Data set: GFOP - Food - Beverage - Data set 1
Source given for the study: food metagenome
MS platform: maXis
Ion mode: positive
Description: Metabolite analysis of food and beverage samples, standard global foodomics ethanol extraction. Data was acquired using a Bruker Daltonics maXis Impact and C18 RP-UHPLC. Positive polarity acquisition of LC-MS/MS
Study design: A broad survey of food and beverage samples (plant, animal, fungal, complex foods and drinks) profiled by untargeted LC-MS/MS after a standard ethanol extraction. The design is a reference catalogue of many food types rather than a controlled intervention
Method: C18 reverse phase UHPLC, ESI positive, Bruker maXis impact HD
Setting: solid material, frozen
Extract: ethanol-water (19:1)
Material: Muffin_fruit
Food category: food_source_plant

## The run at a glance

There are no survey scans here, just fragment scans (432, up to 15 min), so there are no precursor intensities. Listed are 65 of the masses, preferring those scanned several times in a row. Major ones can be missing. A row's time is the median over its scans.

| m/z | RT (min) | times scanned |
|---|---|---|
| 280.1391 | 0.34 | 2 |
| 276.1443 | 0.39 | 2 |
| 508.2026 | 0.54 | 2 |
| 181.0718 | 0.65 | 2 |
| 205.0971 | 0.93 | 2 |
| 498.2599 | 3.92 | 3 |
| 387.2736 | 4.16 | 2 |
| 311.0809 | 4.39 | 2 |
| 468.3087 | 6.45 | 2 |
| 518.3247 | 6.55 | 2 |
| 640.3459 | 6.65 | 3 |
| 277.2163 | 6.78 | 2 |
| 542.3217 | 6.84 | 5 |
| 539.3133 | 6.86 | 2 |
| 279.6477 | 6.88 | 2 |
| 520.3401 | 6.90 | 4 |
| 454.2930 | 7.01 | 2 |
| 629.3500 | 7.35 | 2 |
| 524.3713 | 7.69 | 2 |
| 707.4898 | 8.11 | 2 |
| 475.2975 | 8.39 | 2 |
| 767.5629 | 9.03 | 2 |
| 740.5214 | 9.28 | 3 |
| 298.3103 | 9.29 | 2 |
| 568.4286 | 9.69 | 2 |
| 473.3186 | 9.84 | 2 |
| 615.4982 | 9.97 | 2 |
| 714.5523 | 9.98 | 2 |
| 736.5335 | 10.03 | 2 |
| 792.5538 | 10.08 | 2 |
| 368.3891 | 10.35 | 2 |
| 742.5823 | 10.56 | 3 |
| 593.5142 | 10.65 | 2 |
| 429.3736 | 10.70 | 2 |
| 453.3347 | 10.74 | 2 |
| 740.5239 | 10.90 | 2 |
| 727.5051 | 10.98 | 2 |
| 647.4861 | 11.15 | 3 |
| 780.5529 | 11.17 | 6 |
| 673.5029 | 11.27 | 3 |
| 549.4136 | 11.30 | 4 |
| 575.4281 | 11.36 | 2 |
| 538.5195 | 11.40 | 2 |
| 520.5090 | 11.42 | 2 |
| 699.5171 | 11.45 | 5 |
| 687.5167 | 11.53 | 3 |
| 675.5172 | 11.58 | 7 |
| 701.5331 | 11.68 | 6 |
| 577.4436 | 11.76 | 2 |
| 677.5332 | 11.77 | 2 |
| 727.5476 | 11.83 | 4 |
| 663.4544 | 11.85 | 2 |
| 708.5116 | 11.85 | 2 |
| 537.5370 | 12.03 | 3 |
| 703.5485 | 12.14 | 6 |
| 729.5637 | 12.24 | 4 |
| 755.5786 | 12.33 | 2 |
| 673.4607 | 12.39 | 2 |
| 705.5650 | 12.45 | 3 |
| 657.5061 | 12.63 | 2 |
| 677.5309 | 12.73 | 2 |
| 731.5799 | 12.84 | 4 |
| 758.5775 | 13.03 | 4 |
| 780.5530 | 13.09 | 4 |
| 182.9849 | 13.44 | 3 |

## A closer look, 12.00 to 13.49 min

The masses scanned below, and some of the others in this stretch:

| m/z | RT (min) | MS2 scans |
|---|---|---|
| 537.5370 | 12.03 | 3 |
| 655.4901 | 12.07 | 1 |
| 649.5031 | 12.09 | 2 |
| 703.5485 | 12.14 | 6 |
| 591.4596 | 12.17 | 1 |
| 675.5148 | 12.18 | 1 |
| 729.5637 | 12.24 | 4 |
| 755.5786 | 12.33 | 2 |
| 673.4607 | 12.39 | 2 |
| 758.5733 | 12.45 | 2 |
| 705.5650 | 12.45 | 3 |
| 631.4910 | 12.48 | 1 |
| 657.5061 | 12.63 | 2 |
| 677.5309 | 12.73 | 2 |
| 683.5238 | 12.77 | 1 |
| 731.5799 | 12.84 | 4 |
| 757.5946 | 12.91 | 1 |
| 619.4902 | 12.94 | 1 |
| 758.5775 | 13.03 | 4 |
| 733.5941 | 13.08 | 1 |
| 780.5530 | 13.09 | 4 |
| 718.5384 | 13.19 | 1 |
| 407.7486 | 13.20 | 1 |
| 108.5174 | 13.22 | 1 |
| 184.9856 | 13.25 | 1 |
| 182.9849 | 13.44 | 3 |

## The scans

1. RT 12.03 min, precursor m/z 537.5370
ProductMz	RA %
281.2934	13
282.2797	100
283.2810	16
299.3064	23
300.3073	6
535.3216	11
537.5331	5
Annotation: Best ion formula, uncertain: C34H69N2O2+. A better scan would help confirm this.
Ranked candidates for C34H68N2O2 [M+H]+: N-[2-(hexadecanoylamino)ethyl]hexadecanamide, CCCCCCCCCCCCCCCC(=O)NCCNC(=O)CCCCCCCCCCCCCCC: 35% | not listed: 65%
Peaks: 537.5331 = C34H69N2O2+ precursor | 299.3064 = C18H39N2O+ | 282.2797 = C18H36NO+

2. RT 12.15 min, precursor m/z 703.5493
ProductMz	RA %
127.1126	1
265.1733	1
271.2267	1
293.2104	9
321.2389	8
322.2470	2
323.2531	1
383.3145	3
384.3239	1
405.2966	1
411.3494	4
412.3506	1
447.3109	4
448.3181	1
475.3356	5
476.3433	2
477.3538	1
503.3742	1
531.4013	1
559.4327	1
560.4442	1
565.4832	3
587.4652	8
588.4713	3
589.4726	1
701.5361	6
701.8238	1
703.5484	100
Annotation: Best ion formula, uncertain: C41H76NaO7+.
Peaks: 703.5484 = C41H76NaO7+ precursor | 587.4652 = C35H64NaO5+ | 565.4832 = C35H65O5+ | 559.4327 = C33H60NaO5+ | 531.4013 = C31H56NaO5+ | 477.3538 = C27H50NaO5+ | 405.2966 = C23H42NaO4+ | 321.2389 = C18H34NaO3+ | 293.2104 = C18H29O3+ | 271.2267 = C16H31O3+ | 127.1126 = C8H15O+

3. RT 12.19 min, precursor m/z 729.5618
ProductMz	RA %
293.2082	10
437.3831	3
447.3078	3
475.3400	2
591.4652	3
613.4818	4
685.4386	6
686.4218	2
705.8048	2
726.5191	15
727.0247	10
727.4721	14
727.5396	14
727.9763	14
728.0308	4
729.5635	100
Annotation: Best ion formula, uncertain: C43H78NaO7+. A better scan would help confirm this.

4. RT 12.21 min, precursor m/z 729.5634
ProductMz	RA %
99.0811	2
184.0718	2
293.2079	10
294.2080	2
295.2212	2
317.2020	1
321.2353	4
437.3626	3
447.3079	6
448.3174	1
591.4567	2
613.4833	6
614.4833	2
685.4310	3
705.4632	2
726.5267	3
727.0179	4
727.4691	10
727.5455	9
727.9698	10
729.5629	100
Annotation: Best ion formula, uncertain: C43H78NaO7+. A better scan would help confirm this.

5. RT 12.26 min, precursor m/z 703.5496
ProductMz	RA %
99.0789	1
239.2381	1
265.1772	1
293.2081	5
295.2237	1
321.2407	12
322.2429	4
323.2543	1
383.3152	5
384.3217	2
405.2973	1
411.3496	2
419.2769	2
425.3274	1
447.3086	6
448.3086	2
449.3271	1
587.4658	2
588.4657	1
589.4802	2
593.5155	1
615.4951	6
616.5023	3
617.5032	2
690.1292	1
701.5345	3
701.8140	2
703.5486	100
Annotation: Best ion formula, uncertain: C41H76NaO7+.
Peaks: 703.5486 = C41H76NaO7+ precursor | 615.4951 = C37H68NaO5+ loss of C4H8O2 | 593.5155 = C37H69O5+ | 587.4658 = C35H64NaO5+ | 449.3271 = C27H45O5+ | 447.3086 = C25H44NaO5+ | 425.3274 = C25H45O5+ | 419.2769 = C23H40NaO5+ | 405.2973 = C23H42NaO4+ | 383.3152 = C23H43O4+ | 323.2543 = C18H36NaO3+ | 321.2407 = C18H34NaO3+ | 295.2237 = C16H32NaO3+ | 293.2081 = C16H30NaO3+ | 265.1772 = C14H26NaO3+

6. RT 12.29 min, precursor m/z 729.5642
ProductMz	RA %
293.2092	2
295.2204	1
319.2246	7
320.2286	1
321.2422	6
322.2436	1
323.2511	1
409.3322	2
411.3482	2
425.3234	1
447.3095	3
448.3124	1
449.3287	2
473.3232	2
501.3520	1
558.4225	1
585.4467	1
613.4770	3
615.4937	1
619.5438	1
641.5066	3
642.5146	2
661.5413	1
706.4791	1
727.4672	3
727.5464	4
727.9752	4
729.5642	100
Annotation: Best ion formula, uncertain: C43H78NaO7+.
Peaks: 729.5642 = C43H78NaO7+ precursor | 661.5413 = C41H73O6+ loss of C2H5NaO | 619.5438 = C41H72NaO2+ | 615.4937 = C37H68NaO5+ | 585.4467 = C35H62NaO5+ | 473.3232 = C27H46NaO5+ | 425.3234 = C23H46NaO5+ | 411.3482 = C25H47O4+ | 409.3322 = C25H45O4+ | 321.2422 = C20H33O3+ | 319.2246 = C18H32NaO3+ | 293.2092 = C16H30NaO3+

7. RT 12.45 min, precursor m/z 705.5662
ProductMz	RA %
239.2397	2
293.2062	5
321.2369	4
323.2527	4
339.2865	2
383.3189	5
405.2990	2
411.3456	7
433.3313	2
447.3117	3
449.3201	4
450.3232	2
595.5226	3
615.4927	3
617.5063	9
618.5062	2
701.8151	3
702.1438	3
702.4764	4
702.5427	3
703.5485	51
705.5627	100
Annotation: Best ion formula, uncertain: C41H78NaO7+. A better scan would help confirm this.

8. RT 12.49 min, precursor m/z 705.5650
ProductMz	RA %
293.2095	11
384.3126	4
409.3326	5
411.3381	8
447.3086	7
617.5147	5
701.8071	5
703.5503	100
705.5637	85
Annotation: Best ion formula, uncertain: C41H78NaO7+.

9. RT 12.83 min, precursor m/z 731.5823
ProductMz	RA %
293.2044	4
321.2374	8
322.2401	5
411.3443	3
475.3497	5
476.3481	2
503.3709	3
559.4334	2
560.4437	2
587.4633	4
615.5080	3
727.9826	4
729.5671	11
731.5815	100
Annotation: Best ion formula, uncertain: C43H80NaO7+.

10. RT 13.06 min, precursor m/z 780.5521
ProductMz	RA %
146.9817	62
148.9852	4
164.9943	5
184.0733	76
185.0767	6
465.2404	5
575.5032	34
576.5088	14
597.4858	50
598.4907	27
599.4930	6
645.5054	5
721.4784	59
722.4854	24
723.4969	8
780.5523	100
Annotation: Best ion formula, uncertain: C42H80NNaO8P+. Class: Glycerophospholipids.
Peaks: 780.5523 = C42H80NNaO8P+ precursor | 722.4854 = C39H72NaO8P+• | 721.4784 = C39H71NaO8P+ loss of C3H9N | 598.4907 = C37H67NaO4+• | 575.5032 = C37H67O4+ | 146.9817 = C2H5NaO4P+

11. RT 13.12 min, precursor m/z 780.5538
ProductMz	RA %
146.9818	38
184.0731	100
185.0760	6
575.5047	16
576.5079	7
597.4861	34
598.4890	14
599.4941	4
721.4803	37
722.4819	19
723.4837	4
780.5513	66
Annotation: Best ion formula, uncertain: C42H80NNaO8P+. Class: Glycerophospholipids.
Peaks: 780.5513 = C42H80NNaO8P+ precursor | 721.4803 = C39H71NaO8P+ loss of C3H9N | 575.5047 = C37H67O4+ | 146.9818 = C2H5NaO4P+

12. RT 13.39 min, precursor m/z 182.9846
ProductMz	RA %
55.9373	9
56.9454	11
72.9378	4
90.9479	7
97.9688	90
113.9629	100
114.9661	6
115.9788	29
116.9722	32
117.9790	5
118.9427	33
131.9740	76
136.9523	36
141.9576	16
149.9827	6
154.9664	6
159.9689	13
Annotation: Reads as inorganic or metal-containing ion.

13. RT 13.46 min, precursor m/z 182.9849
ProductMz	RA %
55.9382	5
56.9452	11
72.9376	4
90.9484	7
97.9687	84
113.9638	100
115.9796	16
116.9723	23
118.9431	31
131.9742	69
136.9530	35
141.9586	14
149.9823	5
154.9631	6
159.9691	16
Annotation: Reads as inorganic or metal-containing ion.

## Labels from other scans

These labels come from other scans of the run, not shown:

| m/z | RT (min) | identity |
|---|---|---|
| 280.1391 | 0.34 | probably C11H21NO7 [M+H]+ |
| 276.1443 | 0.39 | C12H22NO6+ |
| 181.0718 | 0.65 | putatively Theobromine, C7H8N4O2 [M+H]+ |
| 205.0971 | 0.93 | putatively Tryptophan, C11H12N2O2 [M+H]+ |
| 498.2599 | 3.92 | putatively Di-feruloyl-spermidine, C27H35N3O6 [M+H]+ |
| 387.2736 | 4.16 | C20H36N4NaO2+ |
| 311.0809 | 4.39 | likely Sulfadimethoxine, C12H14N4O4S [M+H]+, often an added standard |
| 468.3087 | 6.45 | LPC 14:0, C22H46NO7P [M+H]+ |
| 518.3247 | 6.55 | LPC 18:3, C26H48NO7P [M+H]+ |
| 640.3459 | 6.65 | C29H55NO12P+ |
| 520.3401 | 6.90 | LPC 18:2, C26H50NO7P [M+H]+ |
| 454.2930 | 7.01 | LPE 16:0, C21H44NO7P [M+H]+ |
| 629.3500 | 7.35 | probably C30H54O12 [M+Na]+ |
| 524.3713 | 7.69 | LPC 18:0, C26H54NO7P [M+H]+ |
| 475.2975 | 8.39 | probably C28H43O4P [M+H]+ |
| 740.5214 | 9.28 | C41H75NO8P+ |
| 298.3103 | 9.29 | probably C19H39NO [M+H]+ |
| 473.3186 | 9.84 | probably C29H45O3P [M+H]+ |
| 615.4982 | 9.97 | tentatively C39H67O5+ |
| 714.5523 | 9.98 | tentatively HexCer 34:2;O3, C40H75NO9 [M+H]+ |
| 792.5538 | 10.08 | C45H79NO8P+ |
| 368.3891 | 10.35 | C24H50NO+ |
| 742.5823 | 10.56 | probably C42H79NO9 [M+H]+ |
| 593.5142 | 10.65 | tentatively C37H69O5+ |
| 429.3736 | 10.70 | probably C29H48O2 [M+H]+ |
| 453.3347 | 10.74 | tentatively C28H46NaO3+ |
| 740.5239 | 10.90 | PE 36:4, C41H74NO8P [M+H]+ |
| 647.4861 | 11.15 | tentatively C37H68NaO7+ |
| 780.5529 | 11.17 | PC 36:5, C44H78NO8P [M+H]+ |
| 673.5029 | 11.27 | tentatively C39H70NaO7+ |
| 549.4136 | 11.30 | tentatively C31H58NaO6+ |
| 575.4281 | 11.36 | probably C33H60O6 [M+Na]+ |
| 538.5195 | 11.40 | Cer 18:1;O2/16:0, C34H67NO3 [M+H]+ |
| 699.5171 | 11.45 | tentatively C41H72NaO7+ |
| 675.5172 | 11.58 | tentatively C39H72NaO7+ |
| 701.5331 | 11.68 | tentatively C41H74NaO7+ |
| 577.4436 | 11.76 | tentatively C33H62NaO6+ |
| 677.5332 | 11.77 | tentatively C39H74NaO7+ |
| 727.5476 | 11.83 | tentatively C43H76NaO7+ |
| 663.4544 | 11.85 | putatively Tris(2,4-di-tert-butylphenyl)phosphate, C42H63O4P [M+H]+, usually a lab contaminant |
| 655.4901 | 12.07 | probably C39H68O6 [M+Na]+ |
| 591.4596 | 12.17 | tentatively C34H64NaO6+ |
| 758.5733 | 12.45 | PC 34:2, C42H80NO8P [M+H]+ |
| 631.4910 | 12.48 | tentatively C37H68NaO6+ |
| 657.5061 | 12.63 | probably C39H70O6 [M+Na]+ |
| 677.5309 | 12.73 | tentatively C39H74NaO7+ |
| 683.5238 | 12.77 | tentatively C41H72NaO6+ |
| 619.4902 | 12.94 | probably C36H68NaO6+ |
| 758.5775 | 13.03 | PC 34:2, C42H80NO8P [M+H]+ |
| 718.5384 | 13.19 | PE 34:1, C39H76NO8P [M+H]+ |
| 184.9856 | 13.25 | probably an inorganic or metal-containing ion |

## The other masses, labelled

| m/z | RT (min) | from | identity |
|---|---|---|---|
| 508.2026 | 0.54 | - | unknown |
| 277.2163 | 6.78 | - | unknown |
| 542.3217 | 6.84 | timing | probably [M+Na]+ of the molecule that gives 520.3401 (LPC 18:2) |
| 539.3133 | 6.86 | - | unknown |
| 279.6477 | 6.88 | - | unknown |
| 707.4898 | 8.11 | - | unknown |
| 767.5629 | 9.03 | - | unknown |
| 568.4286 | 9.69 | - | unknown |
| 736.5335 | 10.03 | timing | probably [M+Na]+ of the molecule that gives 714.5523 (tentatively HexCer 34:2;O3) |
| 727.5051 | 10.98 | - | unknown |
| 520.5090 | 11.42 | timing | probably [M+H-H2O]+ of the molecule that gives 538.5195 (Cer 18:1;O2/16:0) |
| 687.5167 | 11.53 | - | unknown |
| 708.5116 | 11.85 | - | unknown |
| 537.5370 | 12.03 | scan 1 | tentatively C34H69N2O2+ |
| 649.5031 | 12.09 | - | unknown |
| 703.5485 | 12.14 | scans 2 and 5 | tentatively C41H76NaO7+ |
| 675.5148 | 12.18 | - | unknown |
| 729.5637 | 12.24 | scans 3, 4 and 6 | tentatively C43H78NaO7+ |
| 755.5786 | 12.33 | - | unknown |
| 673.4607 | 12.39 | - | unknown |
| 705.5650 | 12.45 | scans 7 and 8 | tentatively C41H78NaO7+ |
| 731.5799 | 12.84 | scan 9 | tentatively C43H80NaO7+ |
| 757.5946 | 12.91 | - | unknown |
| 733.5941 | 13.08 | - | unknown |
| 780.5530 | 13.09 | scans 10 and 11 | tentatively C42H80NNaO8P+ |
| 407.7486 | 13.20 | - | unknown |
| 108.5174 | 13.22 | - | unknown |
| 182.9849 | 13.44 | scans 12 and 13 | probably an inorganic or metal-containing ion |

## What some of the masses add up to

- At 6.90 min, 2 masses probably come from one molecule, LPC 18:2 (C26H50NO7P): 520.3401 [M+H]+ and 542.3217 [M+Na]+.
- At 9.98 min, 2 masses probably come from one molecule, tentatively HexCer 34:2;O3 (C40H75NO9): 714.5523 [M+H]+ and 736.5335 [M+Na]+.
- At 11.40 min, 2 masses probably come from one molecule, Cer 18:1;O2/16:0 (C34H67NO3): 538.5195 [M+H]+ and 520.5090 [M+H-H2O]+.